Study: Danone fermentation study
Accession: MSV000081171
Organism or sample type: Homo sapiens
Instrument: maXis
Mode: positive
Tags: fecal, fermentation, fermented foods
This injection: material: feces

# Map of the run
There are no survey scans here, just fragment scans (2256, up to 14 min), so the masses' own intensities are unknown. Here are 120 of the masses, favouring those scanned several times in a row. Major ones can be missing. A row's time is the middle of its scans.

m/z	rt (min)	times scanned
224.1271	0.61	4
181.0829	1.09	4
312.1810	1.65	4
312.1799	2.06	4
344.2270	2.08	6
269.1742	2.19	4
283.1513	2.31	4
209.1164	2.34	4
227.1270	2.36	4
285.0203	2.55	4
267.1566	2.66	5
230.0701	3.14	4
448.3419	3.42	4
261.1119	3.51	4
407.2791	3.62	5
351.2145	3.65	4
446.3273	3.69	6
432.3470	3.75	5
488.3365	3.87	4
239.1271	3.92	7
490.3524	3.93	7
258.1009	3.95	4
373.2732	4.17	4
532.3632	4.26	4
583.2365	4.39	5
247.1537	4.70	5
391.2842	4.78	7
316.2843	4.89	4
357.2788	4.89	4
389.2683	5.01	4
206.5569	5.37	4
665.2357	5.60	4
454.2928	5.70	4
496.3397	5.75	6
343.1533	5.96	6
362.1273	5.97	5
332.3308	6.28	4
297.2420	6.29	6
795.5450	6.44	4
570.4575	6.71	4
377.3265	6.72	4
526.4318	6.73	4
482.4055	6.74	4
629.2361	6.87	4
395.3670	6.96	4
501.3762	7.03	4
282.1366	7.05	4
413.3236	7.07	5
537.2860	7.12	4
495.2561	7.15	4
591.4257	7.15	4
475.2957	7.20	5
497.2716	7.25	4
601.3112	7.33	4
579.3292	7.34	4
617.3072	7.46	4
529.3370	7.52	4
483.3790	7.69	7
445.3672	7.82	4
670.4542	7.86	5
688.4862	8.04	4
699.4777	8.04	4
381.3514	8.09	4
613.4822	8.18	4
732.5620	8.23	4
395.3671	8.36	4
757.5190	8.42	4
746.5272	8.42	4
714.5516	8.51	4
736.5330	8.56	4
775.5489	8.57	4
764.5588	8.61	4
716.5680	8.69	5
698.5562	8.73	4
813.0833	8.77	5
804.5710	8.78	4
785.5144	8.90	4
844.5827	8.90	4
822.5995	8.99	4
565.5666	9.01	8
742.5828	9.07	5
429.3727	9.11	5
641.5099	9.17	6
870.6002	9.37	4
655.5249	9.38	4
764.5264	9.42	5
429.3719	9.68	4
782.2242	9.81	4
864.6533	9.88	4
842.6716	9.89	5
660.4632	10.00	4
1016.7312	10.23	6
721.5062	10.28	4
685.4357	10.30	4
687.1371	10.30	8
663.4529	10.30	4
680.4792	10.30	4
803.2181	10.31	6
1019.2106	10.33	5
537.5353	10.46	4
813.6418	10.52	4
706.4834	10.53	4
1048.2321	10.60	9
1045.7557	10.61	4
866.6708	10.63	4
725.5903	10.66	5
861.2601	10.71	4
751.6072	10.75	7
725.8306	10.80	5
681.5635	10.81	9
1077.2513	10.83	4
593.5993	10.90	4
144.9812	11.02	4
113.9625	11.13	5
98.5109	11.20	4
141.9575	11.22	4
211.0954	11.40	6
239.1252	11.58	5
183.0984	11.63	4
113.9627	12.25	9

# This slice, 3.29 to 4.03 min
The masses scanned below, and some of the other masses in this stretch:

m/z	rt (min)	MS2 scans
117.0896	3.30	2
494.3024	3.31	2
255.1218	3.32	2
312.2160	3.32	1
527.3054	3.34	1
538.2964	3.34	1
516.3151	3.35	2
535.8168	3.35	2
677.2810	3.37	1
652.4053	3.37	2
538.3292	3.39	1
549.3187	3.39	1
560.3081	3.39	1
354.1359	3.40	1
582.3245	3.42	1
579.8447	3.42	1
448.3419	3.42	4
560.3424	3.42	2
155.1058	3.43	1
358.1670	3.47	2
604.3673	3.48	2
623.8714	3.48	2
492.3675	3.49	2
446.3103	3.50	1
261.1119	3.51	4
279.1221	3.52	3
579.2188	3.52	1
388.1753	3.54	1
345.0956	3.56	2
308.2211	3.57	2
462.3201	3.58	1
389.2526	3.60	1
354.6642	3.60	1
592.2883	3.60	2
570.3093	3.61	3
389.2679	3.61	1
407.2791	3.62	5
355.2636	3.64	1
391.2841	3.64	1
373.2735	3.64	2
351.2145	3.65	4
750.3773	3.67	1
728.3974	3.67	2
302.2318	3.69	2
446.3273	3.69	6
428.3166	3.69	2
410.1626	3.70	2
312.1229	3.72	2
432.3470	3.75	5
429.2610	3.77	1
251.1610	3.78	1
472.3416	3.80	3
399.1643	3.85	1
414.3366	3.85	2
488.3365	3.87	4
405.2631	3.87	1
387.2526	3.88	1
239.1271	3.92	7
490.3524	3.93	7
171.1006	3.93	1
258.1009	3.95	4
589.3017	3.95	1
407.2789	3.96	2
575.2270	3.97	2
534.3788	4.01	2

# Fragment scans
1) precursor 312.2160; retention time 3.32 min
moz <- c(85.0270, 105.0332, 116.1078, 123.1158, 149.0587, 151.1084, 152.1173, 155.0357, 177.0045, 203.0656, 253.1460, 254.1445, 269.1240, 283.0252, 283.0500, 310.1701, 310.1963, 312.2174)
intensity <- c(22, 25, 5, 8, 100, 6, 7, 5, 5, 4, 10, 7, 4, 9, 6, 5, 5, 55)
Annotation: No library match. No formula scored well. Low-mass fragments fit 123.1158 C9H15+, 85.0270 C4H5O2+.

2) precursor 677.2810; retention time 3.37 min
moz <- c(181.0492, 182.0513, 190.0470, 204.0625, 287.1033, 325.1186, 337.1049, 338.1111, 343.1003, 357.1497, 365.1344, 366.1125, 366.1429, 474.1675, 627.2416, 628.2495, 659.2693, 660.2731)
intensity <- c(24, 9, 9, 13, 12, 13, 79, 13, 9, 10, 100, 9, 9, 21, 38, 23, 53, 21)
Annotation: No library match. Ranked ion formulas (unconfirmed): C38H42N2NaO8+ 0.13; C35H41N4O10+ 0.09. Neutral losses: H2O to 659.2693.

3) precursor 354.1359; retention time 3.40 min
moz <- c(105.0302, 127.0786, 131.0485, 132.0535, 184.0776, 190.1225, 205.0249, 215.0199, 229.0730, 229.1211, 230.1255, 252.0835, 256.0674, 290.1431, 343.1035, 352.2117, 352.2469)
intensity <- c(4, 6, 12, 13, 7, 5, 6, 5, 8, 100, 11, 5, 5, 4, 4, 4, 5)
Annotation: Tentative composition C17H24NO5S+. Estimated probability 0.63.

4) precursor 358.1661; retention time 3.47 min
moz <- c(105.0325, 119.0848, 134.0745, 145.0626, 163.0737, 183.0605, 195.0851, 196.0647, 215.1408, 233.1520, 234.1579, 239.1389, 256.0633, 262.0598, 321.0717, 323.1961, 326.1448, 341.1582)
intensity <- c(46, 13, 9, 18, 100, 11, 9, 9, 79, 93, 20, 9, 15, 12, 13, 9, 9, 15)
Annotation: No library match. Ranked ion formulas (unconfirmed): C20H25ClN3O+ 0.10. Low-mass fragments fit 119.0848 C9H11+.

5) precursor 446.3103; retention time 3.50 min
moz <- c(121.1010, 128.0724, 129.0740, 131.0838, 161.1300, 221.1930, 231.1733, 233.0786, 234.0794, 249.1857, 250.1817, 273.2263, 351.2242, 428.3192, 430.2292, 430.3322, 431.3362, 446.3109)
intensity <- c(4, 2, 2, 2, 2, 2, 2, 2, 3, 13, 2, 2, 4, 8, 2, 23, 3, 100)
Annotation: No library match. No formula scored well. Low-mass fragments fit 121.1010 C9H13+.

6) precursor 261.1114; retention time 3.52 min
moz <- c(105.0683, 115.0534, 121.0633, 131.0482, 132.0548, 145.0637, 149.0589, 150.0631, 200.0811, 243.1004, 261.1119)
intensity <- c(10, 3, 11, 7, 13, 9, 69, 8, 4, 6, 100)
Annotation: Ion formula C15H17O4+; adduct and structure open. Estimated probability 1.00. Likely class: Prenol lipids.

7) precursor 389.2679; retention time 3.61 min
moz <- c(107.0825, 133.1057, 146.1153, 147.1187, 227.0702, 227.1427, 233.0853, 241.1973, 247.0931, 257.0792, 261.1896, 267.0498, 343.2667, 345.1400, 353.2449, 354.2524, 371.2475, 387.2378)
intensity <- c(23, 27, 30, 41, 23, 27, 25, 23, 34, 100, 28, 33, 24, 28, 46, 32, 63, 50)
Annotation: Tentative composition C24H37O4+.

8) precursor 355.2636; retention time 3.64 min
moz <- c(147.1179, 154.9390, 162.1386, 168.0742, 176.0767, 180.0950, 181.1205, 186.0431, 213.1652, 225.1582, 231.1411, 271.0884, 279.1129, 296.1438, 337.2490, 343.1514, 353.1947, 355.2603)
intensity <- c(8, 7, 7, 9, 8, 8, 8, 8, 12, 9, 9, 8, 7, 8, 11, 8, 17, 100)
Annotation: Ion formula C24H35O2+; adduct and structure open. This scan alone may not settle the call.

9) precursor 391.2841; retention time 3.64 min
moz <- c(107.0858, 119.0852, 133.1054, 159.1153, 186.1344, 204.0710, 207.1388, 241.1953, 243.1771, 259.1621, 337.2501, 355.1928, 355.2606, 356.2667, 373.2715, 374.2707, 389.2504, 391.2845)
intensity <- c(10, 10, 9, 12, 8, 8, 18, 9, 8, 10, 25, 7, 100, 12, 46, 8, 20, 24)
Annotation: Ion formula C24H39O4+; adduct and structure open. Estimated probability 1.00. Likely class: Steroids and steroid derivatives.

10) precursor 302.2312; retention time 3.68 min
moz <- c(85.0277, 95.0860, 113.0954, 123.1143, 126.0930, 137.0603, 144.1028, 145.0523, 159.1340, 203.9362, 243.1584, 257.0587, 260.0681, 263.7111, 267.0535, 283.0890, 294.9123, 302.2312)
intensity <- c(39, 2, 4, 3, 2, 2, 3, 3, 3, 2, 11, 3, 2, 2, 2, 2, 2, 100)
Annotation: Ion formula C16H32NO4+; adduct and structure open. Estimated probability 0.95. Likely class: Fatty Acyls.

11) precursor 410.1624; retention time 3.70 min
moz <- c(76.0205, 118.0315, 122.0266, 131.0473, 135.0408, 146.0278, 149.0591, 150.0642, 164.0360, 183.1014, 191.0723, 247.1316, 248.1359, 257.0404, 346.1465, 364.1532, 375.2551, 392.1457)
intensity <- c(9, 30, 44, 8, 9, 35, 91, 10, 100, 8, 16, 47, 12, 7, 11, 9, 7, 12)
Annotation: C20H28NO6S+; most likely C20H27NO6S as [M+H]+. No structure assigned. Estimated probability 0.89.

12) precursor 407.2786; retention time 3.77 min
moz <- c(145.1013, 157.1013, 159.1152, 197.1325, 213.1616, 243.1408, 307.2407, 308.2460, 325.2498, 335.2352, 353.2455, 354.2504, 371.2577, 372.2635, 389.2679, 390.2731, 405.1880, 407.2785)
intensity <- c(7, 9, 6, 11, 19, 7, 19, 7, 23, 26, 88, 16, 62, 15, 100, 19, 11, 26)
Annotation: Tentatively 3-alpha-7-beta-12-keto, CC(CCC(=O)O)C1CCC2C3C(O)CC4CC(O)CCC4(C)C3CC(=O)C12C (C24H38O5, [M+H]+). Estimated probability 0.56. Likely class: Steroids and steroid derivatives.
Candidates for C24H38O5 [M+H]+, with the chance of each:
  3-alpha-7-beta-12-keto, CC(CCC(=O)O)C1CCC2C3C(O)CC4CC(O)CCC4(C)C3CC(=O)C12C 56%
  3alpha,12beta-Dihydroxy-11-oxo-5beta-cholan-24-oic Acid, CC(CCC(=O)O)C1CCC2C3CCC4CC(O)CCC4(C)C3C(=O)C(O)C12C 5%
  CC(CCC(=O)O)C1CC(=O)C2C3CCC4CC(O)CCC4(C)C3CC(O)C12C 4%
  other 35%

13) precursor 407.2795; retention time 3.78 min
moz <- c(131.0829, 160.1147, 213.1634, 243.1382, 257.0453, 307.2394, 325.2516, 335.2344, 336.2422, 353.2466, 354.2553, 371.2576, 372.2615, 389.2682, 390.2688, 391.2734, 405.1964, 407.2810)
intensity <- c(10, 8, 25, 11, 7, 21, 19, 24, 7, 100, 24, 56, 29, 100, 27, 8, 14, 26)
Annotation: Assigned product ions: 389.2682 C24H37O4+, 371.2576 C24H35O3+, 353.2466 C24H33O2+, 335.2344 C24H31O+, 307.2394 C23H31+, 213.1634 C16H21+. Tentatively 3-alpha-7-beta-12-keto, CC(CCC(=O)O)C1CCC2C3C(O)CC4CC(O)CCC4(C)C3CC(=O)C12C (C24H38O5, [M+H]+). Estimated probability 0.54. Likely class: Steroids and steroid derivatives.
Candidates for C24H38O5 [M+H]+, with the chance of each:
  3-alpha-7-beta-12-keto, CC(CCC(=O)O)C1CCC2C3C(O)CC4CC(O)CCC4(C)C3CC(=O)C12C 54%
  3alpha,12beta-Dihydroxy-11-oxo-5beta-cholan-24-oic Acid, CC(CCC(=O)O)C1CCC2C3CCC4CC(O)CCC4(C)C3C(=O)C(O)C12C 5%
  CC(CCC(=O)O)C1CC(=O)C2C3CCC4CC(O)CCC4(C)C3CC(O)C12C 4%
  other 37%

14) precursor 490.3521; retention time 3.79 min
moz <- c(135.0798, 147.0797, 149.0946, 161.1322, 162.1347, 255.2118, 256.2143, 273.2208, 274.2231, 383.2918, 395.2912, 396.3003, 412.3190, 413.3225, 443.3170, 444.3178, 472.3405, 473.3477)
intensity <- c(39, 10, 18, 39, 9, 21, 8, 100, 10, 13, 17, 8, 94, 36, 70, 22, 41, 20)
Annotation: C29H48NO5+; most likely C29H47NO5 as [M+H]+. No structure assigned. Estimated probability 0.93. Likely class: Steroids and steroid derivatives.
Candidates for C29H47NO5 [M+H]+, with the chance of each:
  CC(=O)OC1CC(CO)CNC12OC1CC3C4CCC5CC(O)CCC5(C)C4CCC3(C)C1C2C (in silico) 10%
  other 90%

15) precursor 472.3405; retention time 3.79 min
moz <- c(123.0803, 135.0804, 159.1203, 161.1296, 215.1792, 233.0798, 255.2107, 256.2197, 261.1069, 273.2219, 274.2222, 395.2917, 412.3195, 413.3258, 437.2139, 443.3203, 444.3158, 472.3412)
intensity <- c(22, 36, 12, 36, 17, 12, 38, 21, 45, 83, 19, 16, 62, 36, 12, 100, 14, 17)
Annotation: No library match. No formula scored well. Low-mass fragments fit 135.0804 C9H11O+, 123.0803 C8H11O+.

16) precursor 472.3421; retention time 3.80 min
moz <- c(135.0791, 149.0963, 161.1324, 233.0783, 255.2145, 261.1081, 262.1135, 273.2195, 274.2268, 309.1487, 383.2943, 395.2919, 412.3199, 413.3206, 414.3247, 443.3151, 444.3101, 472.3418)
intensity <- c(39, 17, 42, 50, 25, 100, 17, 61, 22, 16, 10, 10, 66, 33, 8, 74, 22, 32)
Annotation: Assigned product ions: 443.3151 C28H43O4+, 412.3199 C27H42NO2+, 273.2195 C19H29O+, 233.0783 C13H13O4+. Tentative composition C29H46NO4+. Estimated probability 0.51.

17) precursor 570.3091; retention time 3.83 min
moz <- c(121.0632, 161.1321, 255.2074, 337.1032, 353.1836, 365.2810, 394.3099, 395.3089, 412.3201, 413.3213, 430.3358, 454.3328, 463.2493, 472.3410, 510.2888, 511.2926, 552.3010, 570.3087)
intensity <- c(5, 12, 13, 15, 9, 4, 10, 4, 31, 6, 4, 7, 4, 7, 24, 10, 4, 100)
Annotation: C29H48NO8S+; most likely C29H47NO8S as [M+H]+. No structure assigned. Estimated probability 0.92. Likely class: Steroids and steroid derivatives.

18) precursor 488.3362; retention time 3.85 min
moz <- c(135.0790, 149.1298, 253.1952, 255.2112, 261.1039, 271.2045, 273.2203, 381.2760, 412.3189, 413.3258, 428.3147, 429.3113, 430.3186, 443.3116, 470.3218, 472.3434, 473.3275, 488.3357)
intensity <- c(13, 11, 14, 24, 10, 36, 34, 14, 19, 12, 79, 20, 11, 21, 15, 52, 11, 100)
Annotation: Ion formula C29H46NO5+; adduct and structure open. Estimated probability 0.91. Likely class: Steroids and steroid derivatives.

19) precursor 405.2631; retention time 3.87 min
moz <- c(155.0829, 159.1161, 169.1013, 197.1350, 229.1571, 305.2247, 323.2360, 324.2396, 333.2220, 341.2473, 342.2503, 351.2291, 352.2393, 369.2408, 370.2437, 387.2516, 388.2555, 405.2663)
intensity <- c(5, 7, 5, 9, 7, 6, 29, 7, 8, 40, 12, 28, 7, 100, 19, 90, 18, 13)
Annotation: Peaks explained: 387.2516 C24H35O4+, 369.2408 C24H33O3+, 341.2473 C23H33O2+, 323.2360 C23H31O+. Tentative: 3a-7,12-diketo-cholanic-acid (C24H36O5, [M+H]+), CC(CCC(=O)O)C1CCC2C3C(=O)CC4CC(O)CCC4(C)C3CC(=O)C12C, or a close isomer. Could also be CC(CCC(=O)O)C1CCC2C3C(=O)C(=O)C4CC(O)CCC4(C)C3CCC12C. Class: Steroids and steroid derivatives.

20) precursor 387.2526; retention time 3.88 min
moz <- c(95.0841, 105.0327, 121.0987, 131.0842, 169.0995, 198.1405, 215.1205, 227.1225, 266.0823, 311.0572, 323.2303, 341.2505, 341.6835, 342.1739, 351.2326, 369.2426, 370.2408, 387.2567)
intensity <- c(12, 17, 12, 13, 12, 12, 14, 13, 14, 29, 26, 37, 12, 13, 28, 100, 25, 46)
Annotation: Elutes with scan 19, and together they fit one molecule, C24H36O5, as [M+H]+ there and [M+H-H2O]+ here. So this ion is probably C24H35O4+.

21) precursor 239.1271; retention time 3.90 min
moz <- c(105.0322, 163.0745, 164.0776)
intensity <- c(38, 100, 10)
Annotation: C13H19O4+; most likely C13H18O4 as [M+H]+. No structure assigned. Estimated probability 1.00. Likely class: Benzene and substituted derivatives.

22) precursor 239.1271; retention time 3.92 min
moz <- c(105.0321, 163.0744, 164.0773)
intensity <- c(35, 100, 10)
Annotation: Assigned product ions: 163.0744 C10H11O2+, 105.0321 C7H5O+. C13H19O4+; most likely C13H18O4 as [M+H]+. No structure assigned. Estimated probability 1.00. Likely class: Benzene and substituted derivatives.

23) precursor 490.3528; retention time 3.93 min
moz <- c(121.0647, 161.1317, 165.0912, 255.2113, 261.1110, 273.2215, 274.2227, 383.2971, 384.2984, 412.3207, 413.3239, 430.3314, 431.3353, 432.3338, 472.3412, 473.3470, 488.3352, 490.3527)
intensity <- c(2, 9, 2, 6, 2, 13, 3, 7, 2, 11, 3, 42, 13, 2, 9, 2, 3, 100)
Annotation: Assigned ions: 472.3412 C29H46NO4+, 430.3314 C27H44NO3+, 412.3207 C27H42NO2+, 161.1317 C12H17+. C29H48NO5+; most likely C29H47NO5 as [M+H]+. No structure assigned. Estimated probability 0.94. Likely class: Steroids and steroid derivatives.
Candidates for C29H47NO5 [M+H]+, with the chance of each:
  CC(=O)OC1CC(CO)CNC12OC1CC3C4CCC5CC(O)CCC5(C)C4CCC3(C)C1C2C (in silico) 15%
  CC(=O)OC1CCC2(C)C(CCC3C2CCC2(C)C3CC3OC4(NCC(CO)CC4O)C(C)C32)C1 (in silico) 3%
  other 82%

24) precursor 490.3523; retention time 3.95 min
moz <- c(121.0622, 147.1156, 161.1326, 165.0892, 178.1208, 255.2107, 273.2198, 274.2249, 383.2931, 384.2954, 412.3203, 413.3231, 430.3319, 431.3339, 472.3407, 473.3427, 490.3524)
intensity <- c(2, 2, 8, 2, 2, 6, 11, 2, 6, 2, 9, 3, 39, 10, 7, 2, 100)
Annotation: Assigned product ions: 472.3407 C29H46NO4+, 412.3203 C27H42NO2+, 383.2931 C26H39O2+, 273.2198 C19H29O+. C29H48NO5+; most likely C29H47NO5 as [M+H]+. No structure assigned.

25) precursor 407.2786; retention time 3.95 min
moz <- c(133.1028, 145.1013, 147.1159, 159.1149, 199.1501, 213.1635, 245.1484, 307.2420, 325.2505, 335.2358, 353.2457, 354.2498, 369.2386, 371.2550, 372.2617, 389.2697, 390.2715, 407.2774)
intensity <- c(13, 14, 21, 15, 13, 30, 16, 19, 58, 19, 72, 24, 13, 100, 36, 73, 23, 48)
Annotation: [M+H]+ of C24H38O5; probably 3-alpha-7-beta-12-keto, CC(CCC(=O)O)C1CCC2C3C(O)CC4CC(O)CCC4(C)C3CC(=O)C12C or a near isomer. Estimated probability 0.77. Likely class: Steroids and steroid derivatives.
Candidates for C24H38O5 [M+H]+, with the chance of each:
  3-alpha-7-beta-12-keto, CC(CCC(=O)O)C1CCC2C3C(O)CC4CC(O)CCC4(C)C3CC(=O)C12C 24%
  CC(CCC(=O)O)C1CCC2C3C(=O)CC4CC(O)CCC4(C)C3C(O)CC12C 9%
  3alpha,12beta-Dihydroxy-11-oxo-5beta-cholan-24-oic Acid, CC(CCC(=O)O)C1CCC2C3CCC4CC(O)CCC4(C)C3C(=O)C(O)C12C 8%
  CC(CCC(=O)O)C1CC(=O)C2C3CCC4CC(O)CCC4(C)C3CC(O)C12C 3%
  other 56%

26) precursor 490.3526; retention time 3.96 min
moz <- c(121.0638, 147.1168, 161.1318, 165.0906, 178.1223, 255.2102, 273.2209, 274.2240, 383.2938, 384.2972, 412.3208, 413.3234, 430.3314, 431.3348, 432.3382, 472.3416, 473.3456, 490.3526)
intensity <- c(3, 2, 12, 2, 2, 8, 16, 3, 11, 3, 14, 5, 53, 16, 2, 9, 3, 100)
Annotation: Ion formula C29H48NO5+; adduct and structure open. Estimated probability 1.00. Likely class: Steroids and steroid derivatives.

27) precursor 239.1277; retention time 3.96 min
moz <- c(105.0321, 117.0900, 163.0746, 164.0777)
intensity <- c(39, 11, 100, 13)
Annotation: C13H19O4+; most likely C13H18O4 as [M+H]+. No structure assigned. Estimated probability 1.00. Likely class: Benzene and substituted derivatives.

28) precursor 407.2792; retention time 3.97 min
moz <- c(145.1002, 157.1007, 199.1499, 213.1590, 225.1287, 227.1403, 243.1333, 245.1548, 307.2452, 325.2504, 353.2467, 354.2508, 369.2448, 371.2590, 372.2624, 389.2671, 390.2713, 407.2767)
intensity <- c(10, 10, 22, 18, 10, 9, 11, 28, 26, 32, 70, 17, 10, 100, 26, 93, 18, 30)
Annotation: Ion formula C24H39O5+; adduct and structure open. This scan alone may not settle the call.

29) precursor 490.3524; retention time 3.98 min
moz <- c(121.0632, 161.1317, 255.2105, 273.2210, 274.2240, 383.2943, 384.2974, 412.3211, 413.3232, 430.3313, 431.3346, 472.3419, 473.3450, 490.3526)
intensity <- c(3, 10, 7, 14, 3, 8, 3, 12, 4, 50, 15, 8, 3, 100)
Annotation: Assigned product ions: 430.3313 C27H44NO3+, 273.2210 C19H29O+. Ion formula C29H48NO5+; adduct and structure open. Estimated probability 1.00. Likely class: Steroids and steroid derivatives.

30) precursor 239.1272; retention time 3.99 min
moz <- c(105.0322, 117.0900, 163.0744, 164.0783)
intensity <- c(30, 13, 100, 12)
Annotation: C13H19O4+; most likely C13H18O4 as [M+H]+. No structure assigned. Estimated probability 1.00. Likely class: Benzene and substituted derivatives.

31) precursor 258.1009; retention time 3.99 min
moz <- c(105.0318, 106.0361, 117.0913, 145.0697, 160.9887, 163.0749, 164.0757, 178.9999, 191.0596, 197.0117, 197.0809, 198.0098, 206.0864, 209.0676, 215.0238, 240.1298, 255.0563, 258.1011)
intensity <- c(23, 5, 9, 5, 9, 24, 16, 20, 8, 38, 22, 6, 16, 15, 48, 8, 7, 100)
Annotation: Reads as calcium adduct ion (CaC10H20NO4+). Estimated probability 0.52.

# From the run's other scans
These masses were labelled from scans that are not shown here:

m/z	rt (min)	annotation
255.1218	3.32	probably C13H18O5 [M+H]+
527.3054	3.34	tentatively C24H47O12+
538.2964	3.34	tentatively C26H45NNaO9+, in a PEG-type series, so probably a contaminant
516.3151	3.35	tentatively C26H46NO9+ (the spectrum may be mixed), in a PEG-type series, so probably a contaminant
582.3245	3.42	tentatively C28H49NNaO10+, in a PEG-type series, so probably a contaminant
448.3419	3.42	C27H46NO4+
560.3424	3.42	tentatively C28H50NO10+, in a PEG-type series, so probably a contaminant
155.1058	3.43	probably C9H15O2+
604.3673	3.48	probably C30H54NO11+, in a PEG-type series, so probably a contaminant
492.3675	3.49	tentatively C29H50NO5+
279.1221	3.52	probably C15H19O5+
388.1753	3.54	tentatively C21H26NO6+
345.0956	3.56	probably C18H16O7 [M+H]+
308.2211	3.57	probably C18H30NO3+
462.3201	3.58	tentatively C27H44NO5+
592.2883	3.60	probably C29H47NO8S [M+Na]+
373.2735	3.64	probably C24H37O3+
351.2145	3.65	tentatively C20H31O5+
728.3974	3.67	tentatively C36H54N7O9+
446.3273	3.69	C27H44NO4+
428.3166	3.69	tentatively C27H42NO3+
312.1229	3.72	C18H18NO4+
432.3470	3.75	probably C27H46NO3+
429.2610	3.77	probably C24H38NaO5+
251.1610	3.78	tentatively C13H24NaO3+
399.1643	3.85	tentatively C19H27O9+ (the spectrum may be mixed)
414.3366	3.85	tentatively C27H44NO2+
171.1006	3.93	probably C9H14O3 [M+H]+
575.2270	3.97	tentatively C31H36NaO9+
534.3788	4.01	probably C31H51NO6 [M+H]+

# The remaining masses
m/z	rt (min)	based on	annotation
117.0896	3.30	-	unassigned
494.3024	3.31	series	likely a PEG-type polymer or detergent, in a series 44.026 Da apart in neutral mass
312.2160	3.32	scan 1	unassigned
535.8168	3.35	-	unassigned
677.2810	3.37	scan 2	unassigned
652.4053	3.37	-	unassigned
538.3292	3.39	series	likely a PEG-type polymer or detergent, in a series 44.026 Da apart in neutral mass
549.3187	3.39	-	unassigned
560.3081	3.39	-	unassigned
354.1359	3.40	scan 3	tentatively C17H24NO5S+
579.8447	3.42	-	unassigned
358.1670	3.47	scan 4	unassigned
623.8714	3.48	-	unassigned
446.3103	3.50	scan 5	unassigned
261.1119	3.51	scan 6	C15H17O4+
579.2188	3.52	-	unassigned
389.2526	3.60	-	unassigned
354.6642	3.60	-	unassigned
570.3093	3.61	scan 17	probably C29H47NO8S [M+H]+
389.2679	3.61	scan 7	tentatively C24H37O4+
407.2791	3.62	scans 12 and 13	tentatively 3-alpha-7-beta-12-keto, C24H38O5 [M+H]+
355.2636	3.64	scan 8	probably C24H35O2+
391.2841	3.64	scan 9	C24H39O4+
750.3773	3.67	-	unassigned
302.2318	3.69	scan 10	C16H32NO4+
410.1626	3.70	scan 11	probably C20H27NO6S [M+H]+
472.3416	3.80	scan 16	tentatively C29H46NO4+
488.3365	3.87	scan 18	C29H46NO5+
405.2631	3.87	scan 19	tentatively 3a-7,12-diketo-cholanic-acid or an isomer, C24H36O5 [M+H]+
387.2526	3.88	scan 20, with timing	probably [M+H-H2O]+ of the molecule that gives 405.2631 (tentatively 3a-7,12-diketo-cholanic-acid or an isomer)
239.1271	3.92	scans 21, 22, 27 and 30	probably C13H18O4 [M+H]+
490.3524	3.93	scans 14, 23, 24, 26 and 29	probably C29H47NO5 [M+H]+
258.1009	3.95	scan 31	probably a calcium adduct ion
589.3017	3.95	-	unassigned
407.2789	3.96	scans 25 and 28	likely 3-alpha-7-beta-12-keto or an isomer, C24H38O5 [M+H]+

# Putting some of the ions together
- At 3.87 min, 2 masses probably come from one molecule, tentatively 3a-7,12-diketo-cholanic-acid or an isomer (C24H36O5): 405.2631 [M+H]+ and 387.2526 [M+H-H2O]+.